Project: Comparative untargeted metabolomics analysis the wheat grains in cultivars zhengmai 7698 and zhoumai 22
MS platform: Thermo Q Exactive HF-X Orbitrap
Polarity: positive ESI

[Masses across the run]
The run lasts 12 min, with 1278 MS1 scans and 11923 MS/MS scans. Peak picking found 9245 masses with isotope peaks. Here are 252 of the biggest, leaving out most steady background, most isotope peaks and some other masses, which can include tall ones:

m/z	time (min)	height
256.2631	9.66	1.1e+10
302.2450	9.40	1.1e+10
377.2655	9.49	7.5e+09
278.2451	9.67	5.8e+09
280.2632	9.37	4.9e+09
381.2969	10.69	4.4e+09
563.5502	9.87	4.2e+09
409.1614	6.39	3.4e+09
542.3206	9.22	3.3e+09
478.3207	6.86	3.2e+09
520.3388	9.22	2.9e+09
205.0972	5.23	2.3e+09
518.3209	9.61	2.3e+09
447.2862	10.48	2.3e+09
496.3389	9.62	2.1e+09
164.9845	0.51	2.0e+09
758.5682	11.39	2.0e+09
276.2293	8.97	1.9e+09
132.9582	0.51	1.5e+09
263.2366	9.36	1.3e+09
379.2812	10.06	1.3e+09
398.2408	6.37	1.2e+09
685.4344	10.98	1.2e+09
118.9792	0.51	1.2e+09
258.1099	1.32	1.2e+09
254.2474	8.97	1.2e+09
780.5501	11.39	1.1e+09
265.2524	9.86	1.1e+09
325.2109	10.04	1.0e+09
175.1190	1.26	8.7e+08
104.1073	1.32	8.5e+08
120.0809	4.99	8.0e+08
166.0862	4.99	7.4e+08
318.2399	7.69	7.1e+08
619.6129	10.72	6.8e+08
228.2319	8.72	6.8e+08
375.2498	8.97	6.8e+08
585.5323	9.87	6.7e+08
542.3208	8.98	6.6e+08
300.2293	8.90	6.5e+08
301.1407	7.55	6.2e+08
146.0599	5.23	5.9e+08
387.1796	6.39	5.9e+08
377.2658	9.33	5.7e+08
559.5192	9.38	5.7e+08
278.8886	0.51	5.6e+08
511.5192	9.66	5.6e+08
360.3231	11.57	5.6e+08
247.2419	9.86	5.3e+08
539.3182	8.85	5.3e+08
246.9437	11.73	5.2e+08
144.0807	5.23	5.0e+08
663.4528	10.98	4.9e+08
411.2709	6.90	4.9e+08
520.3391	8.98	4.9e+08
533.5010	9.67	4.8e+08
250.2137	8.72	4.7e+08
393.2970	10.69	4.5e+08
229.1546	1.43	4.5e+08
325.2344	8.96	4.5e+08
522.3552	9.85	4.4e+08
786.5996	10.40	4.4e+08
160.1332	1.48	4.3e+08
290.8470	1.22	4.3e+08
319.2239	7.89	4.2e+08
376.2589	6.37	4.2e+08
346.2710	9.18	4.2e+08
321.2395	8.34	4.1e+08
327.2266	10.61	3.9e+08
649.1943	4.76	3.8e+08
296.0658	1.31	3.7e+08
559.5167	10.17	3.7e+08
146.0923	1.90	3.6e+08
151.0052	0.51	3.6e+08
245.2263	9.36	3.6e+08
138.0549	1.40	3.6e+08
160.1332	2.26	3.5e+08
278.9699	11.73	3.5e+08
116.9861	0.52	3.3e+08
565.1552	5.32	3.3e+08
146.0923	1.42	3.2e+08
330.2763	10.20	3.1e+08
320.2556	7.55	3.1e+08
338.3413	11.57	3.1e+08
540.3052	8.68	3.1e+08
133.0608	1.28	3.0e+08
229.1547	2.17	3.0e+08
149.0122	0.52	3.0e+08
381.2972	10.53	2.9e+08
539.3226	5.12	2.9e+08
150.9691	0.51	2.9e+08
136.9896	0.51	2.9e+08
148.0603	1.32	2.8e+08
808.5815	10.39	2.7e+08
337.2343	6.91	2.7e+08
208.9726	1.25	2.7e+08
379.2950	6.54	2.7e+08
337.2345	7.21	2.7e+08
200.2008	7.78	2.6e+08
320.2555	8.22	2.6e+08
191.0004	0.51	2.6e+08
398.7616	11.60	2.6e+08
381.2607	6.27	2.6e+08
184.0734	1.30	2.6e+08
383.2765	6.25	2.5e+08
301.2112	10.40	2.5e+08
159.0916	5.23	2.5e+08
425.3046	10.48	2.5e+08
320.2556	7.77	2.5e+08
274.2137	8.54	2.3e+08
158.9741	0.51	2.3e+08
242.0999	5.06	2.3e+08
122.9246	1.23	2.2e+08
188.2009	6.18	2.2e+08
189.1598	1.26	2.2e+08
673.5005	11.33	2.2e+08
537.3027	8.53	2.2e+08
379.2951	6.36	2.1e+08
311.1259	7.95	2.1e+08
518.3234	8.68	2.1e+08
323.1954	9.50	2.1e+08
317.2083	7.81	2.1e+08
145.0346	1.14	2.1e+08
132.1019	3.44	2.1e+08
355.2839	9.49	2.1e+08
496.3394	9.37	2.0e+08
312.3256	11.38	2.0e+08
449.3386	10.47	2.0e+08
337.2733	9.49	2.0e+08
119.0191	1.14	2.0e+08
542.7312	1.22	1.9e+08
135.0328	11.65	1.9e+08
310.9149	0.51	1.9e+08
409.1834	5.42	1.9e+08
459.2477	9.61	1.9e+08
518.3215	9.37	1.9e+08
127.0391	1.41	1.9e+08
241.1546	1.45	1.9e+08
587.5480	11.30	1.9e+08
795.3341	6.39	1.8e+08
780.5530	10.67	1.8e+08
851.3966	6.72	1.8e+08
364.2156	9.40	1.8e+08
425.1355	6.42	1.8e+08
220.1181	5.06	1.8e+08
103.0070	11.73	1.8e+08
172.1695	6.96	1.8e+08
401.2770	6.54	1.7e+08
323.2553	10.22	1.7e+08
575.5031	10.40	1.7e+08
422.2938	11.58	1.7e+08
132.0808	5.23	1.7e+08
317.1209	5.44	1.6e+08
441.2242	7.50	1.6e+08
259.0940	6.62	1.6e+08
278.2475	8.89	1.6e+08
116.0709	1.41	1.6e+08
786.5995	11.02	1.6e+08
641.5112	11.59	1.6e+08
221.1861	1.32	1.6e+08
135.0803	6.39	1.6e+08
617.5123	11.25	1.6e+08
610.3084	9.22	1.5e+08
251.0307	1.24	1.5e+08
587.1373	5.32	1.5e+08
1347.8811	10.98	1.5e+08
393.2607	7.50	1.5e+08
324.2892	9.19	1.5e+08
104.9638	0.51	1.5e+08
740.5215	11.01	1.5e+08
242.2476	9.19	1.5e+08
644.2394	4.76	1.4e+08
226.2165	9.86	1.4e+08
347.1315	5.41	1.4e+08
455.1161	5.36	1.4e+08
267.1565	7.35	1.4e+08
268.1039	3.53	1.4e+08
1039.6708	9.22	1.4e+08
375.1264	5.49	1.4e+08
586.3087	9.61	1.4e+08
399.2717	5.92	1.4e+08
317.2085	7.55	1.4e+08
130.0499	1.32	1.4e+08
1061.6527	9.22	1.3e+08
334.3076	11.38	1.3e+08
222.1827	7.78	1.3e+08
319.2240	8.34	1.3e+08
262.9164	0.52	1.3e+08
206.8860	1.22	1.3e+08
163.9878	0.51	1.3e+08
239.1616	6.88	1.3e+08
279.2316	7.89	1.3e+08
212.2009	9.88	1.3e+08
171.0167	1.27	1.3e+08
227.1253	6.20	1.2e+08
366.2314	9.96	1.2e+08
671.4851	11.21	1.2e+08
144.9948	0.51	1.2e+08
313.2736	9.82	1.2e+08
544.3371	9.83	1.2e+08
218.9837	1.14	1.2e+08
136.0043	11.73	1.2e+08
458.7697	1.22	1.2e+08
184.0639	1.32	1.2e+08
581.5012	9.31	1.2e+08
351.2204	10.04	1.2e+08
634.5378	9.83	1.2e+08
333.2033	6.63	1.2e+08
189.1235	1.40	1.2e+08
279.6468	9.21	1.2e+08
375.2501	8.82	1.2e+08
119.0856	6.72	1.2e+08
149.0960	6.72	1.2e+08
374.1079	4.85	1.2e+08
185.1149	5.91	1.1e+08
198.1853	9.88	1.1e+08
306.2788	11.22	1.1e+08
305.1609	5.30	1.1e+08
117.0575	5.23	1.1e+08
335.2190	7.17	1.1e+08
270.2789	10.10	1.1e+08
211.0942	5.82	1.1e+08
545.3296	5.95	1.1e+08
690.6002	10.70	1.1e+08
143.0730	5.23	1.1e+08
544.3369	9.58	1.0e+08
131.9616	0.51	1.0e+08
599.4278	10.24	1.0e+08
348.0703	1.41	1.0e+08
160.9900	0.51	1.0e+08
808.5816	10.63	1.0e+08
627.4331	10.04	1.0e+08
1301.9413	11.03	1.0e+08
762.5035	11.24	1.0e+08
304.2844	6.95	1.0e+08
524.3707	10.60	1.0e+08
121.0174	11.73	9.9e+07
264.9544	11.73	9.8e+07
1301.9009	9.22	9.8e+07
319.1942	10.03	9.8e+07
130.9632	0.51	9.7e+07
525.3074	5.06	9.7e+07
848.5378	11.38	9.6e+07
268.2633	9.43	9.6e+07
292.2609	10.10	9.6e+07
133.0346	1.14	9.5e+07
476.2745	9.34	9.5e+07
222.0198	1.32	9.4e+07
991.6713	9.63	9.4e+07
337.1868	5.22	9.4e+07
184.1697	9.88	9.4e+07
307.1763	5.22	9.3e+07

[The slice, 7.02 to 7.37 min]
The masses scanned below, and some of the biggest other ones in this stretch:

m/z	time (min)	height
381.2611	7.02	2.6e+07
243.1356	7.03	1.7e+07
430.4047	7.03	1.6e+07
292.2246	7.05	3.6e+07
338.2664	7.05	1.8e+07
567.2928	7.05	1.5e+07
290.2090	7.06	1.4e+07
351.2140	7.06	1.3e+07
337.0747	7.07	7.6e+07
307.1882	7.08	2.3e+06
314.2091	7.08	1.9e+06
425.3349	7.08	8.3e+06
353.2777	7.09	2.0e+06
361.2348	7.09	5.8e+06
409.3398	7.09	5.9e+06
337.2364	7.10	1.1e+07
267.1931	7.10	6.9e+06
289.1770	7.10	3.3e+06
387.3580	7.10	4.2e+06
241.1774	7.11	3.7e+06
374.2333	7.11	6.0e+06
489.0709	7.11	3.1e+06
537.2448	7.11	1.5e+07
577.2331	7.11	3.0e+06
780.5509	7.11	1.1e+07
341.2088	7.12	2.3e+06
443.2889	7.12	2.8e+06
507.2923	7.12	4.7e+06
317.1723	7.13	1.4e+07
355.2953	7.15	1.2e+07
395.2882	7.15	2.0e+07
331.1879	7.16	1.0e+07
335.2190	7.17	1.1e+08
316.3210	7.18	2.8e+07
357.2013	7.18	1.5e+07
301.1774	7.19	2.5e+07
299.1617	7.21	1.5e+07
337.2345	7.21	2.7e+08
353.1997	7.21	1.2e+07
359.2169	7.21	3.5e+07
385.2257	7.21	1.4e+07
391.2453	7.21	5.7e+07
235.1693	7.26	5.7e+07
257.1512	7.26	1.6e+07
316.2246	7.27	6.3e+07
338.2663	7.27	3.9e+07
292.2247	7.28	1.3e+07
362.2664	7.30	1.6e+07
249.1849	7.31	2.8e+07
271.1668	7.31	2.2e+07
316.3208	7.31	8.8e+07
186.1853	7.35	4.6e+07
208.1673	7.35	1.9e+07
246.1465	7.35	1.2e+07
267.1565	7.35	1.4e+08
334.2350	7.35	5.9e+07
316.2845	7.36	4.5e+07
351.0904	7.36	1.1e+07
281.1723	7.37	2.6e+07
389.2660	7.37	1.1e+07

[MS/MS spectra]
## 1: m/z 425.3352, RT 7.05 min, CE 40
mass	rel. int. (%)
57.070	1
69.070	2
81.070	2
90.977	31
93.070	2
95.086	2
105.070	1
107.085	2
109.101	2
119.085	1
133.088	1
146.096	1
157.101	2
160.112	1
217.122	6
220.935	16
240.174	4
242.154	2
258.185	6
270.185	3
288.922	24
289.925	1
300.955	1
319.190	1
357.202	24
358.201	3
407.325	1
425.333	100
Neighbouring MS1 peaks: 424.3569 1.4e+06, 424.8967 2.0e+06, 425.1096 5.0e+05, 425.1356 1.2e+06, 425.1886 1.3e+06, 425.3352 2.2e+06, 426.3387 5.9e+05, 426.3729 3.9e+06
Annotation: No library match. No confident formula. Low-mass fragments fit 109.101 C8H13+, 107.085 C8H11+, 95.086 C7H11+, 93.070 C7H9+, 81.070 C6H9+, 69.070 C5H9+. The spectrum may be mixed.

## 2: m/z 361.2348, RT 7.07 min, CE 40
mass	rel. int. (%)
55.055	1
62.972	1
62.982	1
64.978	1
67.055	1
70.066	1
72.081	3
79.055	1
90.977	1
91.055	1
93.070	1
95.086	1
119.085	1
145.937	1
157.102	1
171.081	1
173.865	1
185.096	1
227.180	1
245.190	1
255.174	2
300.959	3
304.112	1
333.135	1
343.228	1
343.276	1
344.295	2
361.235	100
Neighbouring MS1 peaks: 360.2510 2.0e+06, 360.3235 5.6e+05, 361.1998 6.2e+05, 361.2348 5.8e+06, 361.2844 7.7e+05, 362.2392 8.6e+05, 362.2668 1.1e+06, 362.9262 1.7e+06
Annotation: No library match. No confident formula. Low-mass fragments fit 157.102 C12H13+, 119.085 C9H11+, 95.086 C7H11+, 93.070 C7H9+, 91.055 C7H7+, 79.055 C6H7+, 72.081 C4H10N+, 70.066 C4H8N+, 67.055 C5H7+, 55.055 C4H7+. Possible markers: 91.055 (benzyl or tropylium), 70.066 (proline immonium).

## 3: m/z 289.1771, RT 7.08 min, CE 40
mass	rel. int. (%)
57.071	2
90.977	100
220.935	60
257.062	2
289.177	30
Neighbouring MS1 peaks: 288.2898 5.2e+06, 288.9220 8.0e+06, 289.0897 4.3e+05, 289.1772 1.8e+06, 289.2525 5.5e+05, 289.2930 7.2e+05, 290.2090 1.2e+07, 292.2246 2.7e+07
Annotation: Ion formula probably C16H26NaO3+. Another ion of the same compound would help confirm this. Some main peaks are unassigned, so the spectrum may be mixed. The spectrum may be mixed.

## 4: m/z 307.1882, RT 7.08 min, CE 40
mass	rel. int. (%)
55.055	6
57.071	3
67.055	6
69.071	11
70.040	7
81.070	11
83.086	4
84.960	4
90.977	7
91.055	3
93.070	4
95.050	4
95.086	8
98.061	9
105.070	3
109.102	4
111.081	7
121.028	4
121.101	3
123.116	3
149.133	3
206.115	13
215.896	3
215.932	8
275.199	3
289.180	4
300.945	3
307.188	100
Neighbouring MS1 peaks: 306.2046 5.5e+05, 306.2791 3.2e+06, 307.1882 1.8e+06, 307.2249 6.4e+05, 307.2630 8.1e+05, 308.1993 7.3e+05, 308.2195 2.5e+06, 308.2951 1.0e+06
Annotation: Ion formula probably C16H28NaO4+. Estimated probability 0.77. The spectrum may be mixed.
Peak assignments: m/z 55.055 C4H7+; m/z 57.071 C4H9+; m/z 67.055 C5H7+; m/z 69.071 C5H9+; m/z 81.070 C6H9+; m/z 83.086 C6H11+; m/z 91.055 C7H7+; m/z 93.070 C7H9+; m/z 95.050 C6H7O+; m/z 95.086 C7H11+; m/z 105.070 C8H9+; m/z 109.102 C8H13+; m/z 111.081 C7H11O+; m/z 121.028 C7H5O2+; m/z 121.101 C9H13+; m/z 123.116 C9H15+; m/z 149.133 C11H17+; m/z 307.188 precursor

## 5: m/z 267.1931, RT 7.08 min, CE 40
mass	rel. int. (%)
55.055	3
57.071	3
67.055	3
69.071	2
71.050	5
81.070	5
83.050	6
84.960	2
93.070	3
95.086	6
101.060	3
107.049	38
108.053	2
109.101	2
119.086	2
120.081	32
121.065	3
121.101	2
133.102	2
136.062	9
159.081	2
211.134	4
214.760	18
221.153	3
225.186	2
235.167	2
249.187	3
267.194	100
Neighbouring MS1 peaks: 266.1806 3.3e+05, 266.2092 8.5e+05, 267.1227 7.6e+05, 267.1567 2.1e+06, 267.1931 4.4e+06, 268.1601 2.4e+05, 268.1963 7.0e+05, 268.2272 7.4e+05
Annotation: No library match. No confident formula. Low-mass fragments fit 101.060 C5H9O2+, 71.050 C4H7O+, 69.071 C5H9+, 67.055 C5H7+, 57.071 C4H9+, 55.055 C4H7+.

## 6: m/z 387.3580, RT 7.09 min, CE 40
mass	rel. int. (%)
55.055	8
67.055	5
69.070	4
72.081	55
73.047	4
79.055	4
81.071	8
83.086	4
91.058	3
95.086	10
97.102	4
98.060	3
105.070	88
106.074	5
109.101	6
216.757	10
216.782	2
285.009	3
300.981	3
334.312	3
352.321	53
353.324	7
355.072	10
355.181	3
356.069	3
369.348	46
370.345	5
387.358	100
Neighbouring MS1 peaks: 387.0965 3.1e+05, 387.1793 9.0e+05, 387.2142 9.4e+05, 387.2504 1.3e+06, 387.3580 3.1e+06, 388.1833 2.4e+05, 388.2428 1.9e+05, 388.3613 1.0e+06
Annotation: Ion C22H47N2O3+, likely [M+H]+ of C22H46N2O3; structure open. Estimated probability 0.91.
Peak assignments: m/z 55.055 C4H7+; m/z 67.055 C5H7+; m/z 69.070 C5H9+; m/z 72.081 C4H10N+; m/z 79.055 C6H7+; m/z 81.071 C6H9+; m/z 83.086 C6H11+; m/z 95.086 C7H11+; m/z 97.102 C7H13+; m/z 105.070 C8H9+; m/z 109.101 C8H13+; m/z 352.321 C22H42NO2+ (loss of H2O + NH3); m/z 369.348 C22H45N2O2+ (loss of H2O); m/z 387.358 precursor

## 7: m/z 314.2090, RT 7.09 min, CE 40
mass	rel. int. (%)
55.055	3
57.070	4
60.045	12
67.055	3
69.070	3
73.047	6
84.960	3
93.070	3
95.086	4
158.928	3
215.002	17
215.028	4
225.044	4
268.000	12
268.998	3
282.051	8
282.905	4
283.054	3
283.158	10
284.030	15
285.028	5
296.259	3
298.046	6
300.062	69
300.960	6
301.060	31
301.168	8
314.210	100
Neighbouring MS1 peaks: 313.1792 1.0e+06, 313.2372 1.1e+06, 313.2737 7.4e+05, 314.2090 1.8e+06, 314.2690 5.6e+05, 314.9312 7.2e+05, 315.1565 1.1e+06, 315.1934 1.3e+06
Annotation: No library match. No confident formula. Low-mass fragments fit 95.086 C7H11+, 93.070 C7H9+, 67.055 C5H7+, 60.045 C2H6NO+, 57.070 C4H9+. The spectrum may be mixed.

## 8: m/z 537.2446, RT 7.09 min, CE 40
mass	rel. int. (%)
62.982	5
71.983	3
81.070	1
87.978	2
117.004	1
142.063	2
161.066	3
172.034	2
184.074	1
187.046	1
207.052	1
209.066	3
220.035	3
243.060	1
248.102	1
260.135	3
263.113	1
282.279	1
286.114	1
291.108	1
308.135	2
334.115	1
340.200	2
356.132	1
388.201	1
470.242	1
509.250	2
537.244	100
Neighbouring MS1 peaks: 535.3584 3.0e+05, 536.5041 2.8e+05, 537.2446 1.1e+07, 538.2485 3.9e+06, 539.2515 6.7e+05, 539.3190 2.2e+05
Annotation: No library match. No confident formula. Mass differences fit CO to 509.250. Low-mass fragments fit 81.070 C6H9+.

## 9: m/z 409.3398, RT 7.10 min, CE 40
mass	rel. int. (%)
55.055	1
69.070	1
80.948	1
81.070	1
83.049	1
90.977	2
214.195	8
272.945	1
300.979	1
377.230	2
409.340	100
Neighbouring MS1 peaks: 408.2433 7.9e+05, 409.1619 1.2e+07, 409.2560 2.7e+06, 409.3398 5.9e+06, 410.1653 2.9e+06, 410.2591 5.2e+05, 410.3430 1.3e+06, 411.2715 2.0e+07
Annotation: Elutes with scan 6, and the two masses fit one molecule, C22H46N2O3, as [M+H]+ there and [M+Na]+ here. The ion is then C22H46N2NaO3+.

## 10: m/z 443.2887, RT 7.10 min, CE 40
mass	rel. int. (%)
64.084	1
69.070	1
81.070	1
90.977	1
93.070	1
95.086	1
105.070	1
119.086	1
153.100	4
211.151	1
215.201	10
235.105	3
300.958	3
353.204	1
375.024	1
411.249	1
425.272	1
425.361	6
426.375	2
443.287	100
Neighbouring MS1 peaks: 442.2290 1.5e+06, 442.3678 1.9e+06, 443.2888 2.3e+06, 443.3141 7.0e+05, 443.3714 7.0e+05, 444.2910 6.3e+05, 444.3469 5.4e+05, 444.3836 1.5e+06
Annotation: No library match. No confident formula. Low-mass fragments fit 119.086 C9H11+, 105.070 C8H9+, 95.086 C7H11+, 93.070 C7H9+, 81.070 C6H9+, 69.070 C5H9+.

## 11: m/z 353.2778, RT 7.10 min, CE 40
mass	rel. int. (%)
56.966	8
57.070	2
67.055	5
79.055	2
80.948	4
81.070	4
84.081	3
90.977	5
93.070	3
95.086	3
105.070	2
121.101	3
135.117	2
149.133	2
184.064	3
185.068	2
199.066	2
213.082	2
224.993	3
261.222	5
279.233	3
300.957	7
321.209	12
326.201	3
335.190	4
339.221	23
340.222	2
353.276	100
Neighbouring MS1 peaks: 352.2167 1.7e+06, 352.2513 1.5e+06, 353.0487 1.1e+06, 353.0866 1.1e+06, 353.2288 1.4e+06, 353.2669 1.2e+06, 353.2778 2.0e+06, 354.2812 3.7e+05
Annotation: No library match. No confident formula. Low-mass fragments fit 149.133 C11H17+, 135.117 C10H15+, 121.101 C9H13+, 105.070 C8H9+, 95.086 C7H11+, 93.070 C7H9+, 84.081 C5H10N+, 81.070 C6H9+, 79.055 C6H7+, 67.055 C5H7+, 57.070 C4H9+. The spectrum may be mixed.

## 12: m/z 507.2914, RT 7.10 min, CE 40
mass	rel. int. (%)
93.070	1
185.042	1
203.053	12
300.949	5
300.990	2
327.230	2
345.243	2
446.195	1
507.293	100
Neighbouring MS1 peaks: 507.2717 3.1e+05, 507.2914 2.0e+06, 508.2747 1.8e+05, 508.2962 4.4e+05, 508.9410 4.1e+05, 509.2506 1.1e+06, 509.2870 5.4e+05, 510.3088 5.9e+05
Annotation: Ion C26H44NaO8+, likely [M+Na]+ of C26H44O8; structure open. Estimated probability 0.97. Likely class: Prenol lipids.
Peak assignments: m/z 93.070 C7H9+; m/z 185.042 C6H10NaO5+; m/z 203.053 C6H12NaO6+; m/z 327.230 C20H32NaO2+; m/z 345.243 C22H33O3+; m/z 507.293 precursor

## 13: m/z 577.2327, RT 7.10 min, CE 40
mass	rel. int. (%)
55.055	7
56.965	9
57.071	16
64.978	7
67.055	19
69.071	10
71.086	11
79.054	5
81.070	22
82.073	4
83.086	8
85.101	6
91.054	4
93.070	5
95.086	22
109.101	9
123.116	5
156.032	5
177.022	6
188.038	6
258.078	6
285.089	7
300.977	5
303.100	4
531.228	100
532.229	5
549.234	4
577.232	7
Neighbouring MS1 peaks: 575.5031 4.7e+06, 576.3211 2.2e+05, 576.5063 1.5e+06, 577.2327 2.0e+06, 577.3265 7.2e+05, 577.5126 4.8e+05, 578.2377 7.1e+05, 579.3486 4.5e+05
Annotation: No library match. Formula candidates: C32H34FN2O7+ 0.58; C35H33N2O6+ 0.39. The first would be C32H33FN2O7 as [M+H]+. Assuming C32H34FN2O7+: assigned ions: 303.100 C12H16FN2O6+, 285.089 C12H14FN2O5+, 258.078 C11H13FNO5+, 123.116 C9H15+, 109.101 C8H13+, 95.086 C7H11+, 93.070 C7H9+, 91.054 C7H7+, 85.101 C6H13+, 83.086 C6H11+, 81.070 C6H9+, 79.054 C6H7+, 71.086 C5H11+, 69.071 C5H9+, 67.055 C5H7+, 57.071 C4H9+, 55.055 C4H7+. Mass differences fit CH2O2 to 531.228. The spectrum may be mixed.

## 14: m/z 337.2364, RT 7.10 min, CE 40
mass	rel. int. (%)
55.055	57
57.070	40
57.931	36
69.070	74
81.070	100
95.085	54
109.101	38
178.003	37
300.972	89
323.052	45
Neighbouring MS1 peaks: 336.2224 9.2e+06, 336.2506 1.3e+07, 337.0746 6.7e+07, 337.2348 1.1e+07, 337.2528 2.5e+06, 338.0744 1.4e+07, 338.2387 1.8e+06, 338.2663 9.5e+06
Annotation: Ion formula probably C20H33O4+. Estimated probability 0.74. The spectrum may be mixed.
Peak assignments: m/z 55.055 C4H7+; m/z 57.070 C4H9+; m/z 69.070 C5H9+; m/z 81.070 C6H9+; m/z 95.085 C7H11+; m/z 109.101 C8H13+

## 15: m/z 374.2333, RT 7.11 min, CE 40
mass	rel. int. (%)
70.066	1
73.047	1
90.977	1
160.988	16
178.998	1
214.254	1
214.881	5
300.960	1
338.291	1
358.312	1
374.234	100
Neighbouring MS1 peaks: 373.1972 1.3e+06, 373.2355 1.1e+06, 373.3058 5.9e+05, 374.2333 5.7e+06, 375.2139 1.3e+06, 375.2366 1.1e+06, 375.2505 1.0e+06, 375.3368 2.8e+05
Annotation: [M+Na]+ of C17H37NO4S; probably dodecyl-(2-hydroxy-3-sulfopropyl)-dimethylazanium, CCCCCCCCCCCC[N+](C)(C)CC(O)CS(=O)(=O)[O-] or a near isomer. Estimated probability 0.72.
Peak assignments: m/z 70.066 C4H8N+; m/z 160.988 C3H6NaO4S+; m/z 214.254 C14H32N+; m/z 374.234 precursor

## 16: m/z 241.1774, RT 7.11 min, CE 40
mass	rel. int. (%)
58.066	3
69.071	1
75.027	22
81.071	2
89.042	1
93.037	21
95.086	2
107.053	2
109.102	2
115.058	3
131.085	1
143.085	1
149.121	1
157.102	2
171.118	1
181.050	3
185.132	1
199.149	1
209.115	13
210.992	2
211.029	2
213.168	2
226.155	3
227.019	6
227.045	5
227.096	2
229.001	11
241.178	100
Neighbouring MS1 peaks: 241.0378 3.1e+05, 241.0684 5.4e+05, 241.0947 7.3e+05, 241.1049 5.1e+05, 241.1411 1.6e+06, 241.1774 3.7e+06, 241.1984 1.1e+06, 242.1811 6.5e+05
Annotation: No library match. No confident formula. The spectrum may be mixed.

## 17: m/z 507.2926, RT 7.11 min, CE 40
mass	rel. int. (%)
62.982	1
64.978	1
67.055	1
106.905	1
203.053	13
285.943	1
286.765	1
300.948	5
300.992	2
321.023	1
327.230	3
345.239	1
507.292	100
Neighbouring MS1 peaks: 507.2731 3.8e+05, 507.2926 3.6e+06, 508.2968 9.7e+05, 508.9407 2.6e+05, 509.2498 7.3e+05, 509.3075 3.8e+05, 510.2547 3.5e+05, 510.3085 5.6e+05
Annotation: Ion C26H44NaO8+, likely [M+Na]+ of C26H44O8; structure open. Estimated probability 0.96. Likely class: Prenol lipids.
Peak assignments: m/z 67.055 C5H7+; m/z 203.053 C6H12NaO6+; m/z 327.230 C20H32NaO2+; m/z 345.239 C20H34NaO3+; m/z 507.292 precursor

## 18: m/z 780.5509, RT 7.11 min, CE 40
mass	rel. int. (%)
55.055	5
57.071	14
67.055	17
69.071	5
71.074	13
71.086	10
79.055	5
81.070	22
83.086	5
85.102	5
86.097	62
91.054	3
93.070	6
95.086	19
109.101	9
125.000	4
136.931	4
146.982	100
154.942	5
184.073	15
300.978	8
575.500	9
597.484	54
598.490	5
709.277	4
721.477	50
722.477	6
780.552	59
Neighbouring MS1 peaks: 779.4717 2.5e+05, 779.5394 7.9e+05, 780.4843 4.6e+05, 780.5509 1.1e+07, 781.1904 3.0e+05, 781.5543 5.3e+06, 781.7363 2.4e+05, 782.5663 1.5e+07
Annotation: Ion formula C42H80NNaO8P+; adduct and structure open. Estimated probability 0.96. Likely class: Glycerophospholipids.
Peak assignments: m/z 55.055 C4H7+; m/z 57.071 C4H9+; m/z 67.055 C5H7+; m/z 69.071 C5H9+; m/z 71.086 C5H11+; m/z 79.055 C6H7+; m/z 81.070 C6H9+; m/z 83.086 C6H11+; m/z 85.102 C6H13+; m/z 86.097 C5H12N+; m/z 93.070 C7H9+; m/z 95.086 C7H11+; m/z 109.101 C8H13+; m/z 146.982 C2H5NaO4P+; m/z 721.477 C39H71NaO8P+ (loss of C3H9N); m/z 722.477 C38H70NNaO8P+ (loss of C4H10); m/z 780.552 precursor

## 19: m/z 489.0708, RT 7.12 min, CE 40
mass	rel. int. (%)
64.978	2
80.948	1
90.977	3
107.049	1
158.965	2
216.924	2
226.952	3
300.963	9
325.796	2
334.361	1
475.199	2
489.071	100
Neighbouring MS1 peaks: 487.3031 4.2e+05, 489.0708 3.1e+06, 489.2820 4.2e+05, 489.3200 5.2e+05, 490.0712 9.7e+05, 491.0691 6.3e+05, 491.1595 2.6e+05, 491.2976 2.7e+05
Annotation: Likely inorganic or metal-containing ion. Estimated probability 0.80.

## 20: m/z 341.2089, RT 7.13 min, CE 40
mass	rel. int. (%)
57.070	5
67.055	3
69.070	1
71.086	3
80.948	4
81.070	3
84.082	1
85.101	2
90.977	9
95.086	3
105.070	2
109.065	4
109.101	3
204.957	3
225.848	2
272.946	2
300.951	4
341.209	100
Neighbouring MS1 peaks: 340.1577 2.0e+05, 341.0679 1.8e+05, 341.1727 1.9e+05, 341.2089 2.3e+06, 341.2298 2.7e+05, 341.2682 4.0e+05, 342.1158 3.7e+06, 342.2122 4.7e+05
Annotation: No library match. No confident formula. Low-mass fragments fit 109.101 C8H13+, 109.065 C7H9O+, 105.070 C8H9+, 95.086 C7H11+, 85.101 C6H13+, 81.070 C6H9+, 71.086 C5H11+, 69.070 C5H9+, 67.055 C5H7+, 57.070 C4H9+.

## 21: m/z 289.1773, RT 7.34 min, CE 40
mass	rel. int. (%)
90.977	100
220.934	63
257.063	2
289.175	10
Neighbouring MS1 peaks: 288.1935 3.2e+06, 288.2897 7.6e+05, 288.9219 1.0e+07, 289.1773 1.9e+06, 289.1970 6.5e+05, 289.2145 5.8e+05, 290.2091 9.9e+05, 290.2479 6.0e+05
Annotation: Ion formula probably C16H26NaO3+. Another ion of the same compound would help confirm this. Some main peaks are unassigned, so the spectrum may be mixed. The spectrum may be mixed.

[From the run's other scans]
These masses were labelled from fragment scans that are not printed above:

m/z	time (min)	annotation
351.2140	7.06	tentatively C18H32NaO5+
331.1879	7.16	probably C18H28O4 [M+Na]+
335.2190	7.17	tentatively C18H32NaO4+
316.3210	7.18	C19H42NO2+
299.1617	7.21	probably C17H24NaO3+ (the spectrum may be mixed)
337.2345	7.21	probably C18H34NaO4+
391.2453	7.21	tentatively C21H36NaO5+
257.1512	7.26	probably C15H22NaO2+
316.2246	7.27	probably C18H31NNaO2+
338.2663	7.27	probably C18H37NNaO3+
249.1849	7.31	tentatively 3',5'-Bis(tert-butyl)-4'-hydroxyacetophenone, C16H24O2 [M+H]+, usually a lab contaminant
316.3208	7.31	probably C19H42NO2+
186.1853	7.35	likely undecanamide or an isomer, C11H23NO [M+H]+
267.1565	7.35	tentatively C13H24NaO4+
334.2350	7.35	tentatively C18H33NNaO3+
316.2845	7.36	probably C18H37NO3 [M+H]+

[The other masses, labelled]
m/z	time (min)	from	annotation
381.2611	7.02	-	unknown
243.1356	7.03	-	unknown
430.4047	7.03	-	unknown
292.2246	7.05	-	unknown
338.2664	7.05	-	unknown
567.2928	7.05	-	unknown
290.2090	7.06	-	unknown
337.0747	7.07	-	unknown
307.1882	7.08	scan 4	tentatively C16H28NaO4+ (the spectrum may be mixed)
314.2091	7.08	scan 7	unknown
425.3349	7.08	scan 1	unknown
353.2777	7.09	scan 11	unknown
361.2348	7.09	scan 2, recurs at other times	unknown (perhaps background, or a peak's tail)
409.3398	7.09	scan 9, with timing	probably [M+Na]+ of the molecule that gives 387.3580 (C22H46N2O3)
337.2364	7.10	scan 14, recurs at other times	tentatively C20H33O4+ (the spectrum may be mixed) (perhaps background, or a peak's tail)
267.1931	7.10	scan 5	unknown
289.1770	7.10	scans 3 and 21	tentatively C16H26NaO3+ (the spectrum may be mixed)
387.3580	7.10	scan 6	probably C22H46N2O3 [M+H]+
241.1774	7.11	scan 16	unknown
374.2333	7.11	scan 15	likely dodecyl-(2-hydroxy-3-sulfopropyl)-dimethylazanium or an isomer, C17H37NO4S [M+Na]+, usually a lab contaminant
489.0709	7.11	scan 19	probably an inorganic or metal-containing ion
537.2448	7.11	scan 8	unknown
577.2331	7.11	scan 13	unknown
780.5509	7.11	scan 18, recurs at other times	C42H80NNaO8P+ (perhaps background, or a peak's tail)
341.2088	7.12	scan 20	unknown
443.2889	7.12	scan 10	unknown
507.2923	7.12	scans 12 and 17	probably C26H44O8 [M+Na]+
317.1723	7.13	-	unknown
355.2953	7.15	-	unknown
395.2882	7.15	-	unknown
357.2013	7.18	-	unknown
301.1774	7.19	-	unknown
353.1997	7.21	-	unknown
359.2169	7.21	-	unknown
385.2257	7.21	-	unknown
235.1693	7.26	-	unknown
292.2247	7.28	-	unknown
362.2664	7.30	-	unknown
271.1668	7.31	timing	probably [M+Na]+ of the molecule that gives 249.1849 (tentatively 3',5'-Bis(tert-butyl)-4'-hydroxyacetophenone), usually a lab contaminant
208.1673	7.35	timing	probably [M+Na]+ of the molecule that gives 186.1853 (likely undecanamide or an isomer)
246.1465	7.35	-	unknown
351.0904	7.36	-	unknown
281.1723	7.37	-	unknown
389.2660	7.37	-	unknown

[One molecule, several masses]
- At 7.10 min, 2 masses probably come from one molecule, C22H46N2O3: 387.3580 [M+H]+ and 409.3398 [M+Na]+.
- At 7.31 min, 2 masses probably come from one molecule, tentatively 3',5'-Bis(tert-butyl)-4'-hydroxyacetophenone (C16H24O2), usually a lab contaminant: 249.1849 [M+H]+ and 271.1668 [M+Na]+.
- At 7.35 min, 2 masses probably come from one molecule, likely undecanamide or an isomer (C11H23NO): 186.1853 [M+H]+ and 208.1673 [M+Na]+.